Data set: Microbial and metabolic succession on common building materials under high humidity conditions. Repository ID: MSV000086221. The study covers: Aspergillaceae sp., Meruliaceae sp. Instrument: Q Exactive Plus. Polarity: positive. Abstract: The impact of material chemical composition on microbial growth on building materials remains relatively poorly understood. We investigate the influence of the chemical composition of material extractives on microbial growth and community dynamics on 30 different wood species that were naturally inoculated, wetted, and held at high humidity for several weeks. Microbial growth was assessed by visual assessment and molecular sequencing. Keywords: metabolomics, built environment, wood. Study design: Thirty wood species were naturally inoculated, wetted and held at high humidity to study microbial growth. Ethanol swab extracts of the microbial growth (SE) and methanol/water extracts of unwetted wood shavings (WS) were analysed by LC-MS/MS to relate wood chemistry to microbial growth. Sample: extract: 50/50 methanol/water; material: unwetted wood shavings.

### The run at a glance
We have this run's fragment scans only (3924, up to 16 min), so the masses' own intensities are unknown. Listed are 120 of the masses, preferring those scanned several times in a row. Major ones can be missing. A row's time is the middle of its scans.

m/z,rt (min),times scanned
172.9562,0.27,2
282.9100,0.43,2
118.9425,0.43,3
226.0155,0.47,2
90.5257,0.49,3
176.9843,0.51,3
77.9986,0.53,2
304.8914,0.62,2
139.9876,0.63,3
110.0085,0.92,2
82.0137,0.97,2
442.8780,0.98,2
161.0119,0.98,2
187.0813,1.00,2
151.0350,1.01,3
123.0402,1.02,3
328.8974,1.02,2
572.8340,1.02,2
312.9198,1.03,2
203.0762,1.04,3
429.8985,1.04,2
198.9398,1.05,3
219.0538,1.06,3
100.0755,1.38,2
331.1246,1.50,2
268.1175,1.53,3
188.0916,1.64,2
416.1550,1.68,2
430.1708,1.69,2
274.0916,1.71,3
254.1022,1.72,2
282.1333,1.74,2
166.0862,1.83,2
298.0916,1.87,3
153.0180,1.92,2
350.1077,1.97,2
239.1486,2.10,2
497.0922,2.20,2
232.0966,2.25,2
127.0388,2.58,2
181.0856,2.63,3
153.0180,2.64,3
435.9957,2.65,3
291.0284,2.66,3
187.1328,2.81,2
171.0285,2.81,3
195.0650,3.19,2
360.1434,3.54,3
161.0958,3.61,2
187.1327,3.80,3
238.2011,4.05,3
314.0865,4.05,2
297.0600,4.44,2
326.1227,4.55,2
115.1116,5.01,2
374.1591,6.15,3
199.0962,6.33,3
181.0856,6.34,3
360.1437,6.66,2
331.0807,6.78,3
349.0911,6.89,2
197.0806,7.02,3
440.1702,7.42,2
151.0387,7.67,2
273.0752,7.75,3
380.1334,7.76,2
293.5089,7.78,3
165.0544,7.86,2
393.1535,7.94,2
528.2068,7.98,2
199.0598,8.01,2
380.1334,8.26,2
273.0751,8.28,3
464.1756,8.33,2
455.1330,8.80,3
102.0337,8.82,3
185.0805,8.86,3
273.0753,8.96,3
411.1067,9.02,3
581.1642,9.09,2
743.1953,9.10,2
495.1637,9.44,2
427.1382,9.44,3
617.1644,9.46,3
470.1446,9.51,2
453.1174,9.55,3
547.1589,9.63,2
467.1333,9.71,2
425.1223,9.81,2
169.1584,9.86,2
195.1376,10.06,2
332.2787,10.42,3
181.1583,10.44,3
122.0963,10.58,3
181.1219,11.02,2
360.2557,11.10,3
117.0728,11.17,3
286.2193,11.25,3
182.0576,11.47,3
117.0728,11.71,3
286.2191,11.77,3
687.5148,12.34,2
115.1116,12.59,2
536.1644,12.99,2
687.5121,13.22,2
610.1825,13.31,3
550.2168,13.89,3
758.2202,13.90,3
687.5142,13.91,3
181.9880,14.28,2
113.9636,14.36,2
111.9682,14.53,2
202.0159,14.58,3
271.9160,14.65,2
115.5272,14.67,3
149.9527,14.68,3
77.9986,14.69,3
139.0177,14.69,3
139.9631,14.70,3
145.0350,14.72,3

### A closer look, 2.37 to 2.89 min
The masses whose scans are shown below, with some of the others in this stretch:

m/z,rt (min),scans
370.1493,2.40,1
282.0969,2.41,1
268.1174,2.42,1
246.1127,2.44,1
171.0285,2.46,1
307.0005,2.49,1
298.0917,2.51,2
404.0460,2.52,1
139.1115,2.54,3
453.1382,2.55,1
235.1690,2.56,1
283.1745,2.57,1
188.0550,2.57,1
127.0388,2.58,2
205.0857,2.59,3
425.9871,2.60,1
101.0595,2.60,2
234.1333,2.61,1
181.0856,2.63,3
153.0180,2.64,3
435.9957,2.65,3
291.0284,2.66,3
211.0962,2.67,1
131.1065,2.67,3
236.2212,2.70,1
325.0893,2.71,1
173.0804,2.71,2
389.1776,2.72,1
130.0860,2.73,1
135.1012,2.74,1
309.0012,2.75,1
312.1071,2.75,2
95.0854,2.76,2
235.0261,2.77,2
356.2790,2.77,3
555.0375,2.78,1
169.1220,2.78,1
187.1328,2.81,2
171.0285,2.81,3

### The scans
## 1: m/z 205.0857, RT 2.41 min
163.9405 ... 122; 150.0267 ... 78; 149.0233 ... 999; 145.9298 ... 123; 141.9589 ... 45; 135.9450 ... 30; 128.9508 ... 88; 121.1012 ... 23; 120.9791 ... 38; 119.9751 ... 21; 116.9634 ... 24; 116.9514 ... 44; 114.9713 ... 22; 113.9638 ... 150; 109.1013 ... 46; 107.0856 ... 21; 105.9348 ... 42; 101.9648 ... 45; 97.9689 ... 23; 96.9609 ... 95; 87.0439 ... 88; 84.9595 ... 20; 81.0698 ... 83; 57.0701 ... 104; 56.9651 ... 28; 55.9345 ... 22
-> [M+H-H2O]+ of C12H14O4; a weak lead is Monobutyl phthalate, CCCCOC(=O)c1ccccc1C(=O)O or something close to it. (p = 0.66).
Annotated peaks: 57.0701 C4H9+; 81.0698 C6H9+; 87.0439 C4H7O2+; 149.0233 C8H5O3+ (loss of C4H8)
Candidates for C12H14O4 [M+H-H2O]+, with the chance of each: Monobutyl phthalate, CCCCOC(=O)c1ccccc1C(=O)O, p=0.26; other, p=0.74

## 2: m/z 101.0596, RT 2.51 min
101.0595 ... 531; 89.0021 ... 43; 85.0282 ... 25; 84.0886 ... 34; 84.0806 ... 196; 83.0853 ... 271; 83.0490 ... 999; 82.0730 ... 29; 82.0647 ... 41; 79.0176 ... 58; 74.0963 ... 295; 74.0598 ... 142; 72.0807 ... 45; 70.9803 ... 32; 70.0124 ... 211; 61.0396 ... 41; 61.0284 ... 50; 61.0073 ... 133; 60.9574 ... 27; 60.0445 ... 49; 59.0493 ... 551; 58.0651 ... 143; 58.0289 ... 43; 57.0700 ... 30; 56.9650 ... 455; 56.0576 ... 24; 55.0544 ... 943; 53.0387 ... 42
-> Neutral losses: H2O to 83.0490, C2H2O to 59.0493, CH2O2 to 55.0544. Fragments with one fitting formula: 83.0490 C5H7O+, 59.0493 C3H7O+, 55.0544 C4H7+. No formula scored well. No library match.

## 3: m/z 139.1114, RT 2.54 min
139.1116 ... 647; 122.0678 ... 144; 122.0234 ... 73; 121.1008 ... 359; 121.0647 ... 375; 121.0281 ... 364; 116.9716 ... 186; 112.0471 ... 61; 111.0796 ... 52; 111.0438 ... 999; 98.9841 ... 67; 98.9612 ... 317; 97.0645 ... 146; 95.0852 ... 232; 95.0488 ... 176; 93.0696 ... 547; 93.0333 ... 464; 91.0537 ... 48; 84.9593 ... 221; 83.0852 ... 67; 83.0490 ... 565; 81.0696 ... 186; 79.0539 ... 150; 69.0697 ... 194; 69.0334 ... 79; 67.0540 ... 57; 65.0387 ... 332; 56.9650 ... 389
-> Ion formula C9H15O+; adduct and structure open.

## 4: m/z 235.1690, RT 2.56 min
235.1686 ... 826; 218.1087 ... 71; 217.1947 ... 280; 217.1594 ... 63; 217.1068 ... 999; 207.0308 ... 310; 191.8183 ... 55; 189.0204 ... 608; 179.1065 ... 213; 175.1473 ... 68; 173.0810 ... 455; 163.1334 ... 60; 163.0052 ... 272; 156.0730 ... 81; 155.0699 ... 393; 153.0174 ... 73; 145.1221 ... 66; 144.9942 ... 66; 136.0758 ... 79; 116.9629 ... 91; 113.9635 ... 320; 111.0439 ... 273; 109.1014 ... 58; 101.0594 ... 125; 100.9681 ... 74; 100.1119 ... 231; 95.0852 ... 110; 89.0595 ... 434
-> Ion formula probably C15H23O2+. Some main peaks are unassigned, so the spectrum may be mixed.

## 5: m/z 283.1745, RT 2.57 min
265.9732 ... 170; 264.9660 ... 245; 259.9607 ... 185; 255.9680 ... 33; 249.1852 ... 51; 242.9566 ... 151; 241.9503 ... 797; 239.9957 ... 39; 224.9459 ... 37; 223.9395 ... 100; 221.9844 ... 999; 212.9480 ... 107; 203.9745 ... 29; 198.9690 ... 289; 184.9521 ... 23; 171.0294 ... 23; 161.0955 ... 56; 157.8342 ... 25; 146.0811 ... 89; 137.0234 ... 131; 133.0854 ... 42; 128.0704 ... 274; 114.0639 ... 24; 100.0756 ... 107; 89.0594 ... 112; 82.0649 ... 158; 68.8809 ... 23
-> Ion formula probably C12H27O7+. Some main peaks are unassigned, so the spectrum may be mixed.

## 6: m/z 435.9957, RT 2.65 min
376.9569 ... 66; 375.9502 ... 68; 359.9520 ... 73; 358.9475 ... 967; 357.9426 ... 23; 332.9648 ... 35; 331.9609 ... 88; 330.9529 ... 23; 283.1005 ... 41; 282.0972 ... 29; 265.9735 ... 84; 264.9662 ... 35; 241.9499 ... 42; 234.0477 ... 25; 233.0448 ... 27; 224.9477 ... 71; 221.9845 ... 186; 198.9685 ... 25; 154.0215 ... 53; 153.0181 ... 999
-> Likely inorganic or metal-containing ion. (p = 0.80)

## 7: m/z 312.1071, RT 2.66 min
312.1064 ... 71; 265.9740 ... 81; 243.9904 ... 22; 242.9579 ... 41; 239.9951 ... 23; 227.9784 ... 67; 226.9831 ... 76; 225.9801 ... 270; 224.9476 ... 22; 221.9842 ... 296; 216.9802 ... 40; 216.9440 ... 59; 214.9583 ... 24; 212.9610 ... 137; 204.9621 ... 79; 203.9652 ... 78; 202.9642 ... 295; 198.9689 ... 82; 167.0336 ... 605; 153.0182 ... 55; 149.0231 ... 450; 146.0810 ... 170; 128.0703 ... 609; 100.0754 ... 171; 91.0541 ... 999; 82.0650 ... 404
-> Fragments with one fitting formula: 146.0810 C6H12NO3+, 128.0703 C6H10NO2+, 100.0754 C5H10NO+, 91.0541 C7H7+, 82.0650 C5H8N+. Possible markers: 91.0541 (benzyl or tropylium). Ranked ion formulas (unconfirmed): C14H18NO7+, score 0.45. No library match.

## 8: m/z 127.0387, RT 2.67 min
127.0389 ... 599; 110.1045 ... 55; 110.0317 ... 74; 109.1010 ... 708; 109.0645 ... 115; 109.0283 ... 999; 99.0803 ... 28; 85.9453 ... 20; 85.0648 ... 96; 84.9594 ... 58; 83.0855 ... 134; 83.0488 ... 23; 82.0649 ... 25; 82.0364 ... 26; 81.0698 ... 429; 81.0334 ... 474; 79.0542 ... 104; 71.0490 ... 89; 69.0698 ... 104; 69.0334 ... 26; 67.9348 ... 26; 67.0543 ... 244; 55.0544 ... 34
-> Ion formula probably C6H7O3+. Possibly formed in the source. (p = 0.90).
Annotated peaks: 71.0490 C4H7O+ (loss of C2O2); 81.0334 C5H5O+ (loss of CH2O2); 109.0283 C6H5O2+ (loss of H2O); 127.0389 C6H7O3+ precursor

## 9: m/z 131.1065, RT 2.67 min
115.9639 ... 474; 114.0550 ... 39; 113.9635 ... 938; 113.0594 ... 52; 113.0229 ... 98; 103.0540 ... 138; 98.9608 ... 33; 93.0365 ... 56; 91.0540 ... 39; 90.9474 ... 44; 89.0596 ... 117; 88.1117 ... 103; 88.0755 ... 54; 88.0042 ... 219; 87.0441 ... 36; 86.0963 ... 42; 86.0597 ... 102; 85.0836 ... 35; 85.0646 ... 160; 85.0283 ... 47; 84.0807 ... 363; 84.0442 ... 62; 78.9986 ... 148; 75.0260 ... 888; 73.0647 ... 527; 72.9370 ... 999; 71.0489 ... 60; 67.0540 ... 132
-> Neutral losses: C3H6 to 89.0596, C2H6O to 85.0646. Fragments with one fitting formula: 89.0596 C4H9O2+, 88.0755 C4H10NO+, 86.0597 C4H8NO+, 85.0646 C5H9O+, 84.0807 C5H10N+, 73.0647 C4H9O+, 71.0489 C4H7O+. Possible markers: 84.0807 (lysine or pipecolate immonium). No formula scored well. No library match.

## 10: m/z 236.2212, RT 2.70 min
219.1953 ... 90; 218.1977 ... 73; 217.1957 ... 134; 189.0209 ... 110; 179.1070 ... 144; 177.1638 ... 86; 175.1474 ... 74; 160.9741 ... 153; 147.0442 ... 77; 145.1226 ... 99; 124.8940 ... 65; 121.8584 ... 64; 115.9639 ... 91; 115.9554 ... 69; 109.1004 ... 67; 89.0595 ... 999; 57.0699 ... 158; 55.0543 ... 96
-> Ion formula probably C12H30NO3+. Another ion of the same compound would help confirm this. (p = 0.69).
Annotated peaks: 55.0543 C4H7+; 57.0699 C4H9+; 109.1004 C8H13+; 219.1953 C12H27O3+ (loss of NH3)

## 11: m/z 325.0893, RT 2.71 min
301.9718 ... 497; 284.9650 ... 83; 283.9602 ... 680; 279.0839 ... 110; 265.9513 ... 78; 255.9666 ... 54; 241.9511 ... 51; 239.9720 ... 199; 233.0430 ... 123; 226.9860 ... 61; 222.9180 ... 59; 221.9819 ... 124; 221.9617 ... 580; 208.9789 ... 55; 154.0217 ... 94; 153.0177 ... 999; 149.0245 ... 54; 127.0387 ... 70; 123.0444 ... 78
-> Neutral losses: CH2O2 to 279.0839. Fragments with one fitting formula: 127.0387 C6H7O3+, 123.0444 C7H7O2+. No formula scored well. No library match.

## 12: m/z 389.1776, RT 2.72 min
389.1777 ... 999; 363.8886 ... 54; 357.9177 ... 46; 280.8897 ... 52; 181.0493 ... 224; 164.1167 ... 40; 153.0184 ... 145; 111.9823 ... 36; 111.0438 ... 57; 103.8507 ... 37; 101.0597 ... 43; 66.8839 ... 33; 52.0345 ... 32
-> Fragments with one fitting formula: 111.0438 C6H7O2+, 101.0597 C5H9O2+. Ranked ion formulas (unconfirmed): C16H30NaO9+, score 0.39; C22H29O4S+, score 0.27. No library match.

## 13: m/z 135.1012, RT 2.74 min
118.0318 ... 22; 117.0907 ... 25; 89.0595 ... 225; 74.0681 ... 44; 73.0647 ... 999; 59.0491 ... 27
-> Likely 2-(2-Ethoxyethoxy)ethanol, CCOCCOCCO (C6H14O3, [M+H]+). (p = 0.80). Likely class: Organooxygen compounds.
Annotated peaks: 73.0647 C4H9O+ from *CCOCC; 89.0595 C4H9O2+ (loss of C2H6O)
Candidates for C6H14O3 [M+H]+, with the chance of each: 2-(2-Ethoxyethoxy)ethanol, CCOCCOCCO, p=0.80; other, p=0.20

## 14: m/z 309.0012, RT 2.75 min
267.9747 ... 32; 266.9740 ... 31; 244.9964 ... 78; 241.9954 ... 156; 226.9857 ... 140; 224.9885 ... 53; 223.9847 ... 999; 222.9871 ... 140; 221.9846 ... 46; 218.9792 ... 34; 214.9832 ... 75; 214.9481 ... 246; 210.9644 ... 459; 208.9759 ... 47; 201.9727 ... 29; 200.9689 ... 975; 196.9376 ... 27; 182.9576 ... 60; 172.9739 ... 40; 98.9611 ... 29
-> Likely inorganic or metal-containing ion. (p = 0.80)

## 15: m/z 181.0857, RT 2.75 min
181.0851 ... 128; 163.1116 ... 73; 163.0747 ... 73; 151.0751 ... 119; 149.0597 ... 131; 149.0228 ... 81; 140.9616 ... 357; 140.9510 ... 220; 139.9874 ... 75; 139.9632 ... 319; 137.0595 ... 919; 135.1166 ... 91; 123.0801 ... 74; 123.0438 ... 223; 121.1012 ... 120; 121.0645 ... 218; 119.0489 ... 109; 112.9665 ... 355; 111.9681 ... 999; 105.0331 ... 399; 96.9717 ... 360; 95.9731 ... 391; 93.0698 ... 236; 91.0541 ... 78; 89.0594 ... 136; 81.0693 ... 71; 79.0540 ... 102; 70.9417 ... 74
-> Likely formula C10H12O3 ([M+H]+, ion C10H13O3+).

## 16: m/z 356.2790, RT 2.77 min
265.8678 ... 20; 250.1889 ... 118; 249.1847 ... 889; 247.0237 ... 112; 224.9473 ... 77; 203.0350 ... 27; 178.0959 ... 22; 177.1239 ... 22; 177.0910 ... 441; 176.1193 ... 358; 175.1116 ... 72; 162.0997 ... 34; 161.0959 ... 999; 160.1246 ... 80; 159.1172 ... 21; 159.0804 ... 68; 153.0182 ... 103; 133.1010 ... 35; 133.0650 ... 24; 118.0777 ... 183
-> [M+NH4]+ of C20H34O4; best candidate, uncertain: 1,4-bis(2-tert-butylperoxypropan-2-yl)benzene, CC(C)(C)OOC(C)(C)c1ccc(C(C)(C)OOC(C)(C)C)cc1. (p = 0.56).
Annotated peaks: 118.0777 C9H10+•; 159.0804 C11H11O+; 161.0959 C11H13O+; 175.1116 C12H15O+; 176.1193 C12H16O+•; 177.0910 C11H13O2+
Candidates for C20H34O4 [M+NH4]+, with the chance of each: 1,4-bis(2-tert-butylperoxypropan-2-yl)benzene, CC(C)(C)OOC(C)(C)c1ccc(C(C)(C)OOC(C)(C)C)cc1, p=0.56; other, p=0.44

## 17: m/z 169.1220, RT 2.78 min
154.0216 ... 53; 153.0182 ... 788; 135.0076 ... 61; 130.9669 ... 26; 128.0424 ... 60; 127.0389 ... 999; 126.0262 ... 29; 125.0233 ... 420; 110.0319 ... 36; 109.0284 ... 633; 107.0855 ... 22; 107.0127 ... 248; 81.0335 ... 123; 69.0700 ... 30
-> Ion formula C10H17O2+; adduct and structure open. Some main peaks are unassigned, so the spectrum may be mixed.

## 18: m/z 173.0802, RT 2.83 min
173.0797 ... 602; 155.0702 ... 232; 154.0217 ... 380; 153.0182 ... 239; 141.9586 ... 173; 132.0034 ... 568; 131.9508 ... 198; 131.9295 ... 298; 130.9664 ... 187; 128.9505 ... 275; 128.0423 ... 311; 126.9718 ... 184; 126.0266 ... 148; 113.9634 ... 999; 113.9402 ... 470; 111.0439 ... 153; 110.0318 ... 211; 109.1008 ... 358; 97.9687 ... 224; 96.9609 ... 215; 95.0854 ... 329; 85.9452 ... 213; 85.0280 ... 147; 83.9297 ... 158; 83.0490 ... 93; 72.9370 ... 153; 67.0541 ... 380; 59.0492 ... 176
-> Ion formula probably C8H13O4+. Possibly formed in the source. Some main peaks are unassigned, so the spectrum may be mixed.

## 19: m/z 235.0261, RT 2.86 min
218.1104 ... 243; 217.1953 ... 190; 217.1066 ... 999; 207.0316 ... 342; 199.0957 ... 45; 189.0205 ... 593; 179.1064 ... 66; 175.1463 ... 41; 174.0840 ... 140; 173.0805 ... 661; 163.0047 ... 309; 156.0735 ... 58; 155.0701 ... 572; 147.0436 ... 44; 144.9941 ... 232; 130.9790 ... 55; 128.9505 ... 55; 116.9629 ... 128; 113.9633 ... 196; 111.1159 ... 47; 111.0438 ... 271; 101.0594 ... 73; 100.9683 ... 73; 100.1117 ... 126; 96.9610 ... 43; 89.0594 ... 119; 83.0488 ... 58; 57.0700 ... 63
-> Neutral losses: CO to 207.0316, CH2O2 to 189.0205, SO3 to 155.0701. Fragments with one fitting formula: 155.0701 C8H11O3+, 111.0438 C6H7O2+, 101.0594 C5H9O2+, 89.0594 C4H9O2+, 83.0488 C5H7O+, 57.0700 C4H9+. No formula scored well. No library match.

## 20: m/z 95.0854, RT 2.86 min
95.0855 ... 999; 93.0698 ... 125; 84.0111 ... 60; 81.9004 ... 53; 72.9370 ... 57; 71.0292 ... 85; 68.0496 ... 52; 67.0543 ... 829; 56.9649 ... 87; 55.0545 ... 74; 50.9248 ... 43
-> Ion formula C7H11+; adduct and structure open. A better scan would help confirm this. (p = 0.96).
Annotated peaks: 55.0545 C4H7+ (loss of C3H4); 67.0543 C5H7+ (loss of C2H4); 95.0855 C7H11+ precursor

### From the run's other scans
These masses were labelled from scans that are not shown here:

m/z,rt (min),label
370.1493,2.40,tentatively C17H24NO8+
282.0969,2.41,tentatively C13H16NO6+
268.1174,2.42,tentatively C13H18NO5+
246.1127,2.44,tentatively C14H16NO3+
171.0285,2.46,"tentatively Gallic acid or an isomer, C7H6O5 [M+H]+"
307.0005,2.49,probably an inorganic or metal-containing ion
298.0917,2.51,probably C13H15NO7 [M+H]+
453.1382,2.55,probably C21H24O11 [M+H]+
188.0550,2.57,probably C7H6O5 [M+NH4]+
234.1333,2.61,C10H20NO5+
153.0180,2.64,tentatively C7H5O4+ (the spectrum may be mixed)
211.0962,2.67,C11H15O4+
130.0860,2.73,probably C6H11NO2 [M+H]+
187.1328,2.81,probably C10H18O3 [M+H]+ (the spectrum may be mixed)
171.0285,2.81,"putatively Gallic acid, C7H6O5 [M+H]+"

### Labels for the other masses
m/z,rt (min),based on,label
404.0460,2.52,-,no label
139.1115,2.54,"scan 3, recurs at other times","probably C9H15O+ (perhaps background, or a peak's tail)"
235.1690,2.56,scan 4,tentatively C15H23O2+ (the spectrum may be mixed)
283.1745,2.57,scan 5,tentatively C12H27O7+ (the spectrum may be mixed)
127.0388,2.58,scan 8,tentatively C6H7O3+
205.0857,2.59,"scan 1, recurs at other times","tentatively Monobutyl phthalate or an isomer, C12H14O4 [M+H-H2O]+, usually a lab contaminant (perhaps background, or a peak's tail)"
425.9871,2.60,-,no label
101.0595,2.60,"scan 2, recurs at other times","no label (perhaps background, or a peak's tail)"
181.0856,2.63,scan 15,probably C10H12O3 [M+H]+
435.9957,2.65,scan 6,probably an inorganic or metal-containing ion
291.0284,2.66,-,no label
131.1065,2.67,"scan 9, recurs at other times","no label (perhaps background, or a peak's tail)"
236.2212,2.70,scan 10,tentatively C12H30NO3+
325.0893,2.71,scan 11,no label
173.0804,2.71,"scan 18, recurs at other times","tentatively C8H13O4+ (the spectrum may be mixed) (perhaps background, or a peak's tail)"
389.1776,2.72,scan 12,no label
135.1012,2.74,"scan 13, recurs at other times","likely 2-(2-Ethoxyethoxy)ethanol, C6H14O3 [M+H]+, usually a lab contaminant (perhaps background, or a peak's tail)"
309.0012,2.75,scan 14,probably an inorganic or metal-containing ion
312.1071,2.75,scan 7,no label
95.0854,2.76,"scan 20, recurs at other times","probably C7H11+ (perhaps background, or a peak's tail)"
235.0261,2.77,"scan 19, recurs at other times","no label (perhaps background, or a peak's tail)"
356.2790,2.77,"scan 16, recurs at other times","tentatively 1,4-bis(2-tert-butylperoxypropan-2-yl)benzene, C20H34O4 [M+NH4]+, usually a lab contaminant (perhaps background, or a peak's tail)"
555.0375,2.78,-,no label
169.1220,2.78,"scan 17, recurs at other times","probably C10H17O2+ (the spectrum may be mixed) (perhaps background, or a peak's tail)"